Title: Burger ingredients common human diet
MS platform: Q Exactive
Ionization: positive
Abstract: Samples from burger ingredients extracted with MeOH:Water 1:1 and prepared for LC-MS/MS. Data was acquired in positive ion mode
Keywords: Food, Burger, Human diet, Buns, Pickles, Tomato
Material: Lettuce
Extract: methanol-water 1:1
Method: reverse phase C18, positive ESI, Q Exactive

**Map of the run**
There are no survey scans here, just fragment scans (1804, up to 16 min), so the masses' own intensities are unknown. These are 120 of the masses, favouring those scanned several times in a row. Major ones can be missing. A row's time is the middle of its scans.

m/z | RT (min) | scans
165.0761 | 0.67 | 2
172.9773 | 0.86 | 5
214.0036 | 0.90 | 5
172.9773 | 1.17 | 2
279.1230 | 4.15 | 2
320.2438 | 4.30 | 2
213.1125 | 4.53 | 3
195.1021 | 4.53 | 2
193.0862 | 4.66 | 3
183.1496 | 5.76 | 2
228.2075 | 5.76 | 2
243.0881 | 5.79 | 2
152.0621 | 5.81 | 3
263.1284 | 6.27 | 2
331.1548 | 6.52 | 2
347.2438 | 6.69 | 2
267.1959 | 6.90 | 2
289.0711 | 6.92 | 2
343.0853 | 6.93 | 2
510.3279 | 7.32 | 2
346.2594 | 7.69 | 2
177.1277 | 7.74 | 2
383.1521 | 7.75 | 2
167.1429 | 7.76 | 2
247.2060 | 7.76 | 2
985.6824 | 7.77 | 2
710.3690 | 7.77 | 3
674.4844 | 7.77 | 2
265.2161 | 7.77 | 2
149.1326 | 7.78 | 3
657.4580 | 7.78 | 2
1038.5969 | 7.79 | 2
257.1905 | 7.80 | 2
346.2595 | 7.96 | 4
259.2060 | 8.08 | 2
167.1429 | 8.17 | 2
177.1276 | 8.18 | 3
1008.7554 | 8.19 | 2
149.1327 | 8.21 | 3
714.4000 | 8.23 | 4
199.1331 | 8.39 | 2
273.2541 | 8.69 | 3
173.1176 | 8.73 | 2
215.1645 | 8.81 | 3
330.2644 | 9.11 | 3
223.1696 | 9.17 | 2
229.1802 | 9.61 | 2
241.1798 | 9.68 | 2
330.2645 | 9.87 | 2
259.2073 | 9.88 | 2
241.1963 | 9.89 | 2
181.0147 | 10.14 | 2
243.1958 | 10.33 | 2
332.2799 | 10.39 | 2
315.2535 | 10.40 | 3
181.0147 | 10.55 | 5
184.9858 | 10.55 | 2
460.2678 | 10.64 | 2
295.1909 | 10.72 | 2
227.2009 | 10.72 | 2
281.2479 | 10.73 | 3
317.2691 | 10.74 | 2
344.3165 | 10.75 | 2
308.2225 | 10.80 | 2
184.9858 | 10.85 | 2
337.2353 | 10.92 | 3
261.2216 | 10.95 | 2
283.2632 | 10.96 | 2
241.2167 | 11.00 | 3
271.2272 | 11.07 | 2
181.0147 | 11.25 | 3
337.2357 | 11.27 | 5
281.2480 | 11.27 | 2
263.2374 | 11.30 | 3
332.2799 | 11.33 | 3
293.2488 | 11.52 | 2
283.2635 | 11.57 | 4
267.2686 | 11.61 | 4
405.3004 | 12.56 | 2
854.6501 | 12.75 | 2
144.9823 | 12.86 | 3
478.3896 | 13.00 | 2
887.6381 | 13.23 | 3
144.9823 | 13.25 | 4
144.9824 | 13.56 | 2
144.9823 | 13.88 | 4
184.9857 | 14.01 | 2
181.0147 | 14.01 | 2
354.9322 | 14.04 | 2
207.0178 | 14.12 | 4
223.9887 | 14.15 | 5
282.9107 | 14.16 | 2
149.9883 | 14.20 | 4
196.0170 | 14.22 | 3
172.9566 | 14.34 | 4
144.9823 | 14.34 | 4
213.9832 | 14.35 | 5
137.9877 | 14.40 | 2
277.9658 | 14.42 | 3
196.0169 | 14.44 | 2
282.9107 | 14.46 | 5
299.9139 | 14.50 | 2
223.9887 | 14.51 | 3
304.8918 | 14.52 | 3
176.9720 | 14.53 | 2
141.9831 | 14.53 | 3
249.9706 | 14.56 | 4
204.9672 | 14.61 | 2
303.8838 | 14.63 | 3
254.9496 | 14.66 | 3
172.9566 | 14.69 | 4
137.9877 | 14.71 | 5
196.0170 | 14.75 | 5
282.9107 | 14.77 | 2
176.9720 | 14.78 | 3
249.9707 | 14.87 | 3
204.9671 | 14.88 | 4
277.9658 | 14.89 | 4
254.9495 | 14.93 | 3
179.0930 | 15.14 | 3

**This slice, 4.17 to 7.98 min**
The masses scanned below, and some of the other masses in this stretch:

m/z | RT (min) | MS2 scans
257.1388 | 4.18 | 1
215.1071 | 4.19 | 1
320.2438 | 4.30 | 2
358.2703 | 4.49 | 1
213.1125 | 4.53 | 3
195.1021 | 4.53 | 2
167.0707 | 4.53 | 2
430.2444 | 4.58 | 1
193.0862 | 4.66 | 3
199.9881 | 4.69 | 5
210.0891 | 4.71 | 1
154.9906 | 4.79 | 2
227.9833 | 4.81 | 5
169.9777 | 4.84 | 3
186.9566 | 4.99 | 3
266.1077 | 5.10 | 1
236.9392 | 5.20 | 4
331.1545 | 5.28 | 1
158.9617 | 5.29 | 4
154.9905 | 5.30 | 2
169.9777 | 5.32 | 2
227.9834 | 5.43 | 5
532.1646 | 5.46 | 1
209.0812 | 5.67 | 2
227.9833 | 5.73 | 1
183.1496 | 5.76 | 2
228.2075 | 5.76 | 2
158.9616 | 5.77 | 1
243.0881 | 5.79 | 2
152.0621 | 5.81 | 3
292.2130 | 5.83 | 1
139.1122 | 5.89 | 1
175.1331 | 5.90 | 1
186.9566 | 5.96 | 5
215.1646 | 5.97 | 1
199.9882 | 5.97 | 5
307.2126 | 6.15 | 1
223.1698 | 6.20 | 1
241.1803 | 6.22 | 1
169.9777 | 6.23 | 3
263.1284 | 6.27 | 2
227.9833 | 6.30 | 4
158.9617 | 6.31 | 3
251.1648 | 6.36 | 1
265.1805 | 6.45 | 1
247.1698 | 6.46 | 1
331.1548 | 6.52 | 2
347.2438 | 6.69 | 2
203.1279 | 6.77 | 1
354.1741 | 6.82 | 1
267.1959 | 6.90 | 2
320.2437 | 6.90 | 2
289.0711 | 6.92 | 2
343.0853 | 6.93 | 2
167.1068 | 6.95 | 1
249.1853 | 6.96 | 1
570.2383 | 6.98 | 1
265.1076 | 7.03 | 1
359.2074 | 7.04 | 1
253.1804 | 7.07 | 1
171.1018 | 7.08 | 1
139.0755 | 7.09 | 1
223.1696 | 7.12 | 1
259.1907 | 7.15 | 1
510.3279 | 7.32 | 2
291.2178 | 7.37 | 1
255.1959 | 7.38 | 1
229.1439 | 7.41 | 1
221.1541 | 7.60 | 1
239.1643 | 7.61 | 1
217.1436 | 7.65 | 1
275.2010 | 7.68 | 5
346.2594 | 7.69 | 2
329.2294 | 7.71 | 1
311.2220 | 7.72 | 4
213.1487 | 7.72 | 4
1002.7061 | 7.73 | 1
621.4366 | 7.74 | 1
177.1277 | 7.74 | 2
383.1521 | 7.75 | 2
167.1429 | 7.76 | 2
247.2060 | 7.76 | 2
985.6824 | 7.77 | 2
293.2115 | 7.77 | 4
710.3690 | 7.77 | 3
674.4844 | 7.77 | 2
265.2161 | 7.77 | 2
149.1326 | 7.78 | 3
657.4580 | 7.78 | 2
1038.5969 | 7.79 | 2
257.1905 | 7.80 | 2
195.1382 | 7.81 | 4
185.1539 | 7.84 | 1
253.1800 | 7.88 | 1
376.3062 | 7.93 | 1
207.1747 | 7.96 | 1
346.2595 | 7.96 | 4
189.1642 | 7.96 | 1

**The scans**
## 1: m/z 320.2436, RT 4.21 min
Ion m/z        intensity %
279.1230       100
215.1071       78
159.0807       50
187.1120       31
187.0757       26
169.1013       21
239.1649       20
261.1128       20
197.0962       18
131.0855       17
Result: Ion formula C16H34NO5+; adduct and structure open. This scan alone may not settle the call. Some main peaks are unassigned, so the spectrum may be mixed.

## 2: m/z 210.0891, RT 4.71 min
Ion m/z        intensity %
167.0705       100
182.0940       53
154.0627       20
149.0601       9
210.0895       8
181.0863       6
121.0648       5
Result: Neutral losses: CO to 182.0940. Tentative formulas, best first: C7H17NO4P+, score 0.64; C12H13NNaO+, score 0.08. If C7H17NO4P+: fragments: 182.0940 C6H17NO3P+, 154.0627 C4H13NO3P+.

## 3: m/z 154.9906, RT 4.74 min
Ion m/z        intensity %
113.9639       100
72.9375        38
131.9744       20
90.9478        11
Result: Likely inorganic or metal-containing ion.

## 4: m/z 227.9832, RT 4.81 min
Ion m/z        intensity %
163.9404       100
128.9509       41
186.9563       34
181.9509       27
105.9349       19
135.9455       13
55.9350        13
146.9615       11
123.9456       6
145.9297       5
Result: Likely inorganic or metal-containing ion.

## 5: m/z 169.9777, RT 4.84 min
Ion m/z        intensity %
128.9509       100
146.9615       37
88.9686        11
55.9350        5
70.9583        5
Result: Likely inorganic or metal-containing ion.

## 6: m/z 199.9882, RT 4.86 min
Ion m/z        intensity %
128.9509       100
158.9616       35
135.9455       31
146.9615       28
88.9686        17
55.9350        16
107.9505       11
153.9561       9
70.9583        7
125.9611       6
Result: Likely inorganic or metal-containing ion.

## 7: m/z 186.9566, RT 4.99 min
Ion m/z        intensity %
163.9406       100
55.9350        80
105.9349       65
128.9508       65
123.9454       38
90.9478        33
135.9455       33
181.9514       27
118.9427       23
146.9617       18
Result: Likely inorganic or metal-containing ion.

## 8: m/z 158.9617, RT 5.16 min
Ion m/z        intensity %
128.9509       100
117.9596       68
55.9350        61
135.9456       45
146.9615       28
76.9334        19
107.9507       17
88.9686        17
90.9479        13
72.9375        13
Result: Likely salt cluster ion.

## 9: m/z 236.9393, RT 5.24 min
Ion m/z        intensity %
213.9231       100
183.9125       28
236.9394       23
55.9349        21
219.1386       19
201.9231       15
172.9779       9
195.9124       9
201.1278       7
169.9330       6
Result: Likely inorganic or metal-containing ion.

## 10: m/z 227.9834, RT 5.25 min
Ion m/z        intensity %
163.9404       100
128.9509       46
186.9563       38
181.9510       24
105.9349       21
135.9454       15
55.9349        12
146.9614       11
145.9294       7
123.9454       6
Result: Likely inorganic or metal-containing ion.

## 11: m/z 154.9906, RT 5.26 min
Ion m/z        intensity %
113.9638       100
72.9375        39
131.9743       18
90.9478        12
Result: Likely inorganic or metal-containing ion.

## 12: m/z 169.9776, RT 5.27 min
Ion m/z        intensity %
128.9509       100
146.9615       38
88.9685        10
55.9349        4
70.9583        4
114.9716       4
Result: Likely inorganic or metal-containing ion.

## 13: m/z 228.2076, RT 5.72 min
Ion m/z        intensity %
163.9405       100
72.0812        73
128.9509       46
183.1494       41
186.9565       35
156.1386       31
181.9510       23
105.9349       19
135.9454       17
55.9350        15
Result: Best ion formula, uncertain: C12H26N3O+. This scan alone may not settle the call. Some main peaks are unassigned, so the spectrum may be mixed.

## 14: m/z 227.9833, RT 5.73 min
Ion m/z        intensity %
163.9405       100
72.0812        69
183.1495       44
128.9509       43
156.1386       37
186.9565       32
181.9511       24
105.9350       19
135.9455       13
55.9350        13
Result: Likely inorganic or metal-containing ion.

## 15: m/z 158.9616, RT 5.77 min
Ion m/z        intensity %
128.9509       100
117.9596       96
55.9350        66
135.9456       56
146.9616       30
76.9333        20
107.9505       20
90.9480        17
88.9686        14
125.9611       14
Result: Likely salt cluster ion.

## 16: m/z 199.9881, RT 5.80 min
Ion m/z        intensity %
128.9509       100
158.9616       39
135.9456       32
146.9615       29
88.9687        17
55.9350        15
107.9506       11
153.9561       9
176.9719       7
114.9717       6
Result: Likely inorganic or metal-containing ion.

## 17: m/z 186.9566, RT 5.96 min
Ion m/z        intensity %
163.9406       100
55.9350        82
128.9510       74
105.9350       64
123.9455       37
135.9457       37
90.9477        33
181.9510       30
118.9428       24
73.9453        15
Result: Likely inorganic or metal-containing ion.

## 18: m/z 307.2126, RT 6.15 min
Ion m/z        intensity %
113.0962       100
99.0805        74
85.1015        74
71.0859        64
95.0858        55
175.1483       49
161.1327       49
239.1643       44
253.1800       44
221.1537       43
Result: Best ion formula, uncertain: C15H31O6+. This scan alone may not settle the call.
Peak formulas, by exact mass:
- m/z 71.0859 C5H11+
- m/z 85.1015 C6H13+
- m/z 95.0858 C7H11+
- m/z 99.0805 C6H11O+
- m/z 113.0962 C7H13O+
- m/z 161.1327 C12H17+
- m/z 175.1483 C13H19+
- m/z 221.1537 C14H21O2+
- m/z 239.1643 C14H23O3+
- m/z 253.1800 C15H25O3+

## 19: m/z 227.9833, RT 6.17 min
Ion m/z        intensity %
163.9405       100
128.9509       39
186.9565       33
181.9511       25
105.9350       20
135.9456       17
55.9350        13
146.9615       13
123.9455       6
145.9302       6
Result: Likely inorganic or metal-containing ion.

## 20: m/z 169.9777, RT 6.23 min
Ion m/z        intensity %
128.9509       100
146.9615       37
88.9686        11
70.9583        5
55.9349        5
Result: Likely inorganic or metal-containing ion.

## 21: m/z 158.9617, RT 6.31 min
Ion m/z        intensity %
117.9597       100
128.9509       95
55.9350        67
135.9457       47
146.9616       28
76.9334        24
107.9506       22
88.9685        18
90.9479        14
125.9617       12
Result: Likely salt cluster ion.

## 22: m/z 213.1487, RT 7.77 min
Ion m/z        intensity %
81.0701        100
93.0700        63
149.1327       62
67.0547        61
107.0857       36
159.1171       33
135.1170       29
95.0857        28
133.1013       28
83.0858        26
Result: Ion formula C12H21O3+; adduct and structure open.
Peak formulas, by exact mass:
- m/z 67.0547 C5H7+
- m/z 81.0701 C6H9+
- m/z 83.0858 C6H11+
- m/z 93.0700 C7H9+
- m/z 95.0857 C7H11+
- m/z 107.0857 C8H11+
- m/z 133.1013 C10H13+
- m/z 135.1170 C10H15+
- m/z 149.1327 C11H17+
- m/z 159.1171 C12H15+

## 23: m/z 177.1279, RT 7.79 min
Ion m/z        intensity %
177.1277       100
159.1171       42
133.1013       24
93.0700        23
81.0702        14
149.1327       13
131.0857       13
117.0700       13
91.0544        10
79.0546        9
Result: Ion formula C12H17O+; adduct and structure open.
Peak formulas, by exact mass:
- m/z 79.0546 C6H7+
- m/z 81.0702 C6H9+
- m/z 91.0544 C7H7+
- m/z 93.0700 C7H9+
- m/z 117.0700 C9H9+
- m/z 131.0857 C10H11+
- m/z 133.1013 C10H13+
- m/z 149.1327 C11H17+
- m/z 159.1171 C12H15+
- m/z 177.1277 C12H17O+ (precursor)

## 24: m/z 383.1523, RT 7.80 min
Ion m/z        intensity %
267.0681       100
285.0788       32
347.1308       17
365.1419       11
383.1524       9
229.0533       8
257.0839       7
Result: Precursor ion composition C21H24N2O3P+; no structure assigned.

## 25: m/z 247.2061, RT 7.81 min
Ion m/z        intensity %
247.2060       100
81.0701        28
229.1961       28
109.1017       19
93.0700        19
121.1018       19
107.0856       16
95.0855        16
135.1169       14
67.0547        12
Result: Ion formula C17H27O+; adduct and structure open.
Peak formulas, by exact mass:
- m/z 67.0547 C5H7+
- m/z 81.0701 C6H9+
- m/z 93.0700 C7H9+
- m/z 95.0855 C7H11+
- m/z 107.0856 C8H11+
- m/z 109.1017 C8H13+
- m/z 135.1169 C10H15+
- m/z 229.1961 C17H25+
- m/z 247.2060 C17H27O+ (precursor)

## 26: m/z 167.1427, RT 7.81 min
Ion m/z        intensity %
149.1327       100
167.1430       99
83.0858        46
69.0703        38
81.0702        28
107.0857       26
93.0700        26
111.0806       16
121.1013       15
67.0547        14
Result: Ion formula C11H19O+; adduct and structure open.
Peak formulas, by exact mass:
- m/z 67.0547 C5H7+
- m/z 69.0703 C5H9+
- m/z 81.0702 C6H9+
- m/z 83.0858 C6H11+
- m/z 93.0700 C7H9+
- m/z 107.0857 C8H11+
- m/z 111.0806 C7H11O+
- m/z 149.1327 C11H17+
- m/z 167.1430 C11H19O+ (precursor)

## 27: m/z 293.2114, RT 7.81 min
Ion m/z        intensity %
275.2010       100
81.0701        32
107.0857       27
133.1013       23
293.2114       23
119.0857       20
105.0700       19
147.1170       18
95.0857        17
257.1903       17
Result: Ion formula C18H29O3+; adduct and structure open. Likely class: Fatty Acyls. May be an in-source fragment.
Peak formulas, by exact mass:
- m/z 81.0701 C6H9+
- m/z 95.0857 C7H11+
- m/z 105.0700 C8H9+
- m/z 107.0857 C8H11+
- m/z 119.0857 C9H11+
- m/z 133.1013 C10H13+
- m/z 147.1170 C11H15+
- m/z 257.1903 C18H25O+
- m/z 275.2010 C18H27O2+
- m/z 293.2114 C18H29O3+ (precursor)

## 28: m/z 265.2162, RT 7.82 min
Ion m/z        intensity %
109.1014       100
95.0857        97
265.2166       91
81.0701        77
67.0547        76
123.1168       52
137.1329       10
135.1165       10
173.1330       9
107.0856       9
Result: Ion formula C17H29O2+; adduct and structure open. Likely class: Fatty Acyls.
Peak formulas, by exact mass:
- m/z 67.0547 C5H7+
- m/z 81.0701 C6H9+
- m/z 95.0857 C7H11+
- m/z 107.0856 C8H11+
- m/z 109.1014 C8H13+
- m/z 123.1168 C9H15+
- m/z 135.1165 C10H15+
- m/z 137.1329 C10H17+
- m/z 265.2166 C17H29O2+ (precursor)

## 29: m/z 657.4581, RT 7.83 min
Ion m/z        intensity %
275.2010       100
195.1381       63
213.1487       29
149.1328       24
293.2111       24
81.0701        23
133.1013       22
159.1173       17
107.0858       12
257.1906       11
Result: Ion formula C36H65O10+; adduct and structure open. Likely class: Fatty Acyls.
Peak formulas, by exact mass:
- m/z 81.0701 C6H9+
- m/z 107.0858 C8H11+
- m/z 133.1013 C10H13+
- m/z 149.1328 C11H17+
- m/z 159.1173 C12H15+
- m/z 195.1381 C12H19O2+
- m/z 213.1487 C12H21O3+
- m/z 257.1906 C18H25O+
- m/z 275.2010 C18H27O2+
- m/z 293.2111 C18H29O3+

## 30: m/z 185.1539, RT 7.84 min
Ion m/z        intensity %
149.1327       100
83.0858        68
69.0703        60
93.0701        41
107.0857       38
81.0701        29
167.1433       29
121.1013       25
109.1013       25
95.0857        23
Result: Likely delta-Undecalactone, CCCCCCC1CCCC(=O)O1 or a close isomer (C11H20O2, [M+H]+).
Possible structures (probability):
- delta-Undecalactone, CCCCCCC1CCCC(=O)O1 as [M+H]+: 0.31
- 11-hydroxyundecanoic acid, O=C(O)CCCCCCCCCCO as [M+H-H2O]+: 0.06
- CCCCCCC1(C)CCC(=O)O1 as [M+H]+: 0.04
- other: 0.59
Peak formulas, by exact mass:
- m/z 69.0703 C5H9+
- m/z 81.0701 C6H9+
- m/z 83.0858 C6H11+
- m/z 93.0701 C7H9+
- m/z 95.0857 C7H11+
- m/z 107.0857 C8H11+
- m/z 109.1013 C8H13+
- m/z 149.1327 C11H17+
- m/z 167.1433 C11H19O+

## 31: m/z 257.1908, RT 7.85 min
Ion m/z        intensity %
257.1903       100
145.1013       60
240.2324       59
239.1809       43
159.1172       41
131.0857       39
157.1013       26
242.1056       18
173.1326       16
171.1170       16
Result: Ion formula C18H25O+; adduct and structure open.
Peak formulas, by exact mass:
- m/z 131.0857 C10H11+
- m/z 145.1013 C11H13+
- m/z 157.1013 C12H13+
- m/z 159.1172 C12H15+
- m/z 171.1170 C13H15+
- m/z 173.1326 C13H17+
- m/z 257.1903 C18H25O+ (precursor)

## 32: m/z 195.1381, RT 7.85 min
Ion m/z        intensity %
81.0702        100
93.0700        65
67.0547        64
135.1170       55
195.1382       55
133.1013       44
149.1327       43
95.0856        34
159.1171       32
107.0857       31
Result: Ion formula C12H19O2+; adduct and structure open.
Peak formulas, by exact mass:
- m/z 67.0547 C5H7+
- m/z 81.0702 C6H9+
- m/z 93.0700 C7H9+
- m/z 95.0856 C7H11+
- m/z 107.0857 C8H11+
- m/z 133.1013 C10H13+
- m/z 135.1170 C10H15+
- m/z 149.1327 C11H17+
- m/z 159.1171 C12H15+
- m/z 195.1382 C12H19O2+ (precursor)

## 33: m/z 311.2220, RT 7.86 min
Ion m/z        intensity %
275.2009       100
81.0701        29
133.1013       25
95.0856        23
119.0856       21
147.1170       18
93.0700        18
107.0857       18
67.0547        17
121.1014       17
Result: Ion formula C18H31O4+; adduct and structure open. Likely class: Fatty Acyls. May be an in-source fragment.
Peak formulas, by exact mass:
- m/z 67.0547 C5H7+
- m/z 81.0701 C6H9+
- m/z 93.0700 C7H9+
- m/z 95.0856 C7H11+
- m/z 107.0857 C8H11+
- m/z 119.0856 C9H11+
- m/z 133.1013 C10H13+
- m/z 147.1170 C11H15+
- m/z 275.2009 C18H27O2+

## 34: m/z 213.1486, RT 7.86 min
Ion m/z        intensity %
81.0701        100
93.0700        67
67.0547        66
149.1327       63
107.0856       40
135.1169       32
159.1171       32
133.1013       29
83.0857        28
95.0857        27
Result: Ion formula C12H21O3+; adduct and structure open.
Peak formulas, by exact mass:
- m/z 67.0547 C5H7+
- m/z 81.0701 C6H9+
- m/z 83.0857 C6H11+
- m/z 93.0700 C7H9+
- m/z 95.0857 C7H11+
- m/z 107.0856 C8H11+
- m/z 133.1013 C10H13+
- m/z 135.1169 C10H15+
- m/z 149.1327 C11H17+
- m/z 159.1171 C12H15+

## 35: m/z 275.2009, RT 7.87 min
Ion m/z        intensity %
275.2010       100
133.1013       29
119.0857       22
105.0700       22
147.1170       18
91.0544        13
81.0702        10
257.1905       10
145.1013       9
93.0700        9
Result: Ion formula C18H27O2+; adduct and structure open. Likely class: Fatty Acyls. May be an in-source fragment.
Peak formulas, by exact mass:
- m/z 81.0702 C6H9+
- m/z 91.0544 C7H7+
- m/z 93.0700 C7H9+
- m/z 105.0700 C8H9+
- m/z 119.0857 C9H11+
- m/z 133.1013 C10H13+
- m/z 145.1013 C11H13+
- m/z 147.1170 C11H15+
- m/z 257.1905 C18H25O+
- m/z 275.2010 C18H27O2+ (precursor)

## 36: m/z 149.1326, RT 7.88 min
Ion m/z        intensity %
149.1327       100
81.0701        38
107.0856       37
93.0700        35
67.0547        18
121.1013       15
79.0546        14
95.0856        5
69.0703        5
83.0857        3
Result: Appears at about the same time as scan 30, and together they fit one molecule, C11H20O2, as [M+H]+ there and [M+H-2H2O]+ here. The ion is then C11H17+.
Peak formulas, by exact mass:
- m/z 67.0547 C5H7+
- m/z 69.0703 C5H9+
- m/z 79.0546 C6H7+
- m/z 81.0701 C6H9+
- m/z 83.0857 C6H11+
- m/z 93.0700 C7H9+
- m/z 95.0856 C7H11+
- m/z 107.0856 C8H11+
- m/z 149.1327 C11H17+ (precursor)

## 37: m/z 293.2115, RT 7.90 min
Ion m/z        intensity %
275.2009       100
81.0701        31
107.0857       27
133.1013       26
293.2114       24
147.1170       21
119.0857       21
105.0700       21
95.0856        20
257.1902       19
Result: Ion formula C18H29O3+; adduct and structure open. Likely class: Fatty Acyls.
Peak formulas, by exact mass:
- m/z 81.0701 C6H9+
- m/z 95.0856 C7H11+
- m/z 105.0700 C8H9+
- m/z 107.0857 C8H11+
- m/z 119.0857 C9H11+
- m/z 133.1013 C10H13+
- m/z 147.1170 C11H15+
- m/z 257.1902 C18H25O+
- m/z 275.2009 C18H27O2+
- m/z 293.2114 C18H29O3+ (precursor)

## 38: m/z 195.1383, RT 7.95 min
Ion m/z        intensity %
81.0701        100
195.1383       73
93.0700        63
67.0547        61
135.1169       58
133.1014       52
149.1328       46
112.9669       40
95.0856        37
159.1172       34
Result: Ion formula C12H19O2+; adduct and structure open.
Peak formulas, by exact mass:
- m/z 67.0547 C5H7+
- m/z 81.0701 C6H9+
- m/z 93.0700 C7H9+
- m/z 95.0856 C7H11+
- m/z 133.1014 C10H13+
- m/z 135.1169 C10H15+
- m/z 149.1328 C11H17+
- m/z 159.1172 C12H15+
- m/z 195.1383 C12H19O2+ (precursor)

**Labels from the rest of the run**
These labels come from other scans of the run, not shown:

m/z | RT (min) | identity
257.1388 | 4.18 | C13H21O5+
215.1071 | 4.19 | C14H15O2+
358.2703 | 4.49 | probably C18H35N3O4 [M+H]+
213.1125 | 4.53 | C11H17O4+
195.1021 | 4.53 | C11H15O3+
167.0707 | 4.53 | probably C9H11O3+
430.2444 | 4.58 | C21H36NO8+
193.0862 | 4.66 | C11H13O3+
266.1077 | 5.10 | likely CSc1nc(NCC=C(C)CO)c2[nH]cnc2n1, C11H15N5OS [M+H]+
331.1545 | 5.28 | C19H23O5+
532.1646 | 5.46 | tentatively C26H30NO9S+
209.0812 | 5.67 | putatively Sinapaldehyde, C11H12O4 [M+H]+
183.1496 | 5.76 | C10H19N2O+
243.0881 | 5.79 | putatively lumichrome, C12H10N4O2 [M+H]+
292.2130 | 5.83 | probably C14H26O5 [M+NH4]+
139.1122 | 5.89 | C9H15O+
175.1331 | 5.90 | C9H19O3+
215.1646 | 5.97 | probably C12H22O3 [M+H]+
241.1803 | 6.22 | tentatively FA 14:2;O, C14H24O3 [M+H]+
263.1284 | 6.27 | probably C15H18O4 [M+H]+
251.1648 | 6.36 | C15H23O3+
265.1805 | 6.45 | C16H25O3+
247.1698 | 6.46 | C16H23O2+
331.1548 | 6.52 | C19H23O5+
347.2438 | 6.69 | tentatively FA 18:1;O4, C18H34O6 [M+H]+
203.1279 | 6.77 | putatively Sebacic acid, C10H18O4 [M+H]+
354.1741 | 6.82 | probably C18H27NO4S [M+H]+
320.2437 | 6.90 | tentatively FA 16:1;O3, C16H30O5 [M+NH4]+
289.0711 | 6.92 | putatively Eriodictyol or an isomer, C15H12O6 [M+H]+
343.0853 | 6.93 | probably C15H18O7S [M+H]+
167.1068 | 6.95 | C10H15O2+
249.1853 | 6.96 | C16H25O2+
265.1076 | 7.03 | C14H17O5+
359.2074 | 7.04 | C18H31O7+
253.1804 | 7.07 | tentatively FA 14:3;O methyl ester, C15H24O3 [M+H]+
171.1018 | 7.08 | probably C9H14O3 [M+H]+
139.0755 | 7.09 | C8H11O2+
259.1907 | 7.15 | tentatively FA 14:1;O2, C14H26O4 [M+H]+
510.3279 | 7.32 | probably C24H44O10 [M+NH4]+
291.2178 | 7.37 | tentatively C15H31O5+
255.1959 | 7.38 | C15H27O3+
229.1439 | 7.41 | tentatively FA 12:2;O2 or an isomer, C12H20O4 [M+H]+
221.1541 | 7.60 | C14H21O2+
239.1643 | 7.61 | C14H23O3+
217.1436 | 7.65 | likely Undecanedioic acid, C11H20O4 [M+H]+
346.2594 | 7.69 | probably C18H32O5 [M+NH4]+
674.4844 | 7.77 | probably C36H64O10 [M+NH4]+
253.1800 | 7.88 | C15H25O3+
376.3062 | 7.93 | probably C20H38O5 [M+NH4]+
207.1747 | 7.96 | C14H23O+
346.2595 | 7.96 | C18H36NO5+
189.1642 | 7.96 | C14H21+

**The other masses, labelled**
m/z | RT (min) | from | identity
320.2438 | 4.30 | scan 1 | probably C16H34NO5+ (the spectrum may be mixed)
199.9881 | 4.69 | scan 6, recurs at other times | probably an inorganic or metal-containing ion (perhaps background, or a peak's tail)
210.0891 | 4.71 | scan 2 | no label
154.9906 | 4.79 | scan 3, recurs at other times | probably an inorganic or metal-containing ion (perhaps background, or a peak's tail)
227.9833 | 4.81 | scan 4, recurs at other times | probably an inorganic or metal-containing ion (perhaps background, or a peak's tail)
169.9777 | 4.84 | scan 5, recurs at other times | probably an inorganic or metal-containing ion (perhaps background, or a peak's tail)
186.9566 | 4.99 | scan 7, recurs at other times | probably an inorganic or metal-containing ion (perhaps background, or a peak's tail)
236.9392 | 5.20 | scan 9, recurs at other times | probably an inorganic or metal-containing ion (perhaps background, or a peak's tail)
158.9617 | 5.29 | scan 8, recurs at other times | probably a salt cluster ion (perhaps background, or a peak's tail)
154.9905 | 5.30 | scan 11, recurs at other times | probably an inorganic or metal-containing ion (perhaps background, or a peak's tail)
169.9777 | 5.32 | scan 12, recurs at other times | probably an inorganic or metal-containing ion (perhaps background, or a peak's tail)
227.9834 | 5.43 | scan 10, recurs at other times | probably an inorganic or metal-containing ion (perhaps background, or a peak's tail)
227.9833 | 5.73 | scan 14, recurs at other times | probably an inorganic or metal-containing ion (perhaps background, or a peak's tail)
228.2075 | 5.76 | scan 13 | tentatively C12H26N3O+ (the spectrum may be mixed)
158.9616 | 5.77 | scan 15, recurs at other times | probably a salt cluster ion (perhaps background, or a peak's tail)
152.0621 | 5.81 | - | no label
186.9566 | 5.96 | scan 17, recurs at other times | probably an inorganic or metal-containing ion (perhaps background, or a peak's tail)
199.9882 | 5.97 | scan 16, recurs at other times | probably an inorganic or metal-containing ion (perhaps background, or a peak's tail)
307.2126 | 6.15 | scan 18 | tentatively C15H31O6+
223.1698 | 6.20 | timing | probably [M+H-H2O]+ of the molecule that gives 241.1803 (tentatively FA 14:2;O)
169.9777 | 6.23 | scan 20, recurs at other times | probably an inorganic or metal-containing ion (perhaps background, or a peak's tail)
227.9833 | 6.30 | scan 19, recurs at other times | probably an inorganic or metal-containing ion (perhaps background, or a peak's tail)
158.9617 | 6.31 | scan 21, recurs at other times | probably a salt cluster ion (perhaps background, or a peak's tail)
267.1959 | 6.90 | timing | probably [M+H-2H2O]+ of the molecule that gives 320.2437 (tentatively FA 16:1;O3)
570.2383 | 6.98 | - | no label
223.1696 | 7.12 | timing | probably [M+H-2H2O]+ of the molecule that gives 259.1907 (tentatively FA 14:1;O2)
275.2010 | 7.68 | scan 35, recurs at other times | C18H27O2+ (perhaps background, or a peak's tail)
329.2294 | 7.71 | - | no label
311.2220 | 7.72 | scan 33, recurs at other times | C18H31O4+ (perhaps background, or a peak's tail)
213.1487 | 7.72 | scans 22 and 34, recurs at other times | C12H21O3+ (perhaps background, or a peak's tail)
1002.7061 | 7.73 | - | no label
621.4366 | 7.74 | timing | probably [M+H-2H2O]+ of the molecule that gives 674.4844 (C36H64O10)
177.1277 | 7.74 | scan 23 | C12H17O+
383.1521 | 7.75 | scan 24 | C21H24N2O3P+
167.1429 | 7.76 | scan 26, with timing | probably [M+H-H2O]+ of the molecule that gives 185.1539 (likely delta-Undecalactone or an isomer)
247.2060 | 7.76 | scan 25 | C17H27O+
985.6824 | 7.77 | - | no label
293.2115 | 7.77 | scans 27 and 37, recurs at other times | C18H29O3+ (perhaps background, or a peak's tail)
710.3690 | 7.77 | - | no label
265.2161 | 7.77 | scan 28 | C17H29O2+
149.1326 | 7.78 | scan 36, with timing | probably [M+H-2H2O]+ of the molecule that gives 185.1539 (likely delta-Undecalactone or an isomer)
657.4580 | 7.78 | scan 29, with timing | probably [M+H]+ of the molecule that gives 674.4844 (C36H64O10)
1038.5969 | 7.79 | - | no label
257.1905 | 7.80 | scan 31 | C18H25O+
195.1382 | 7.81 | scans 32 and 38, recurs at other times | C12H19O2+ (perhaps background, or a peak's tail)
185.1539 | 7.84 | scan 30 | likely delta-Undecalactone or an isomer, C11H20O2 [M+H]+

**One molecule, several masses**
- At 6.22 min, 2 masses probably come from one molecule, tentatively FA 14:2;O (C14H24O3): 241.1803 [M+H]+ and 223.1698 [M+H-H2O]+.
- At 6.90 min, 2 masses probably come from one molecule, tentatively FA 16:1;O3 (C16H30O5): 320.2437 [M+NH4]+ and 267.1959 [M+H-2H2O]+.
- At 7.15 min, 2 masses probably come from one molecule, tentatively FA 14:1;O2 (C14H26O4): 259.1907 [M+H]+ and 223.1696 [M+H-2H2O]+.
- At 7.77 min, 3 masses probably come from one molecule, C36H64O10: 674.4844 [M+NH4]+, 657.4580 [M+H]+ and 621.4366 [M+H-2H2O]+.
- At 7.84 min, 3 masses probably come from one molecule, likely delta-Undecalactone or an isomer (C11H20O2): 185.1539 [M+H]+, 167.1429 [M+H-H2O]+ and 149.1326 [M+H-2H2O]+.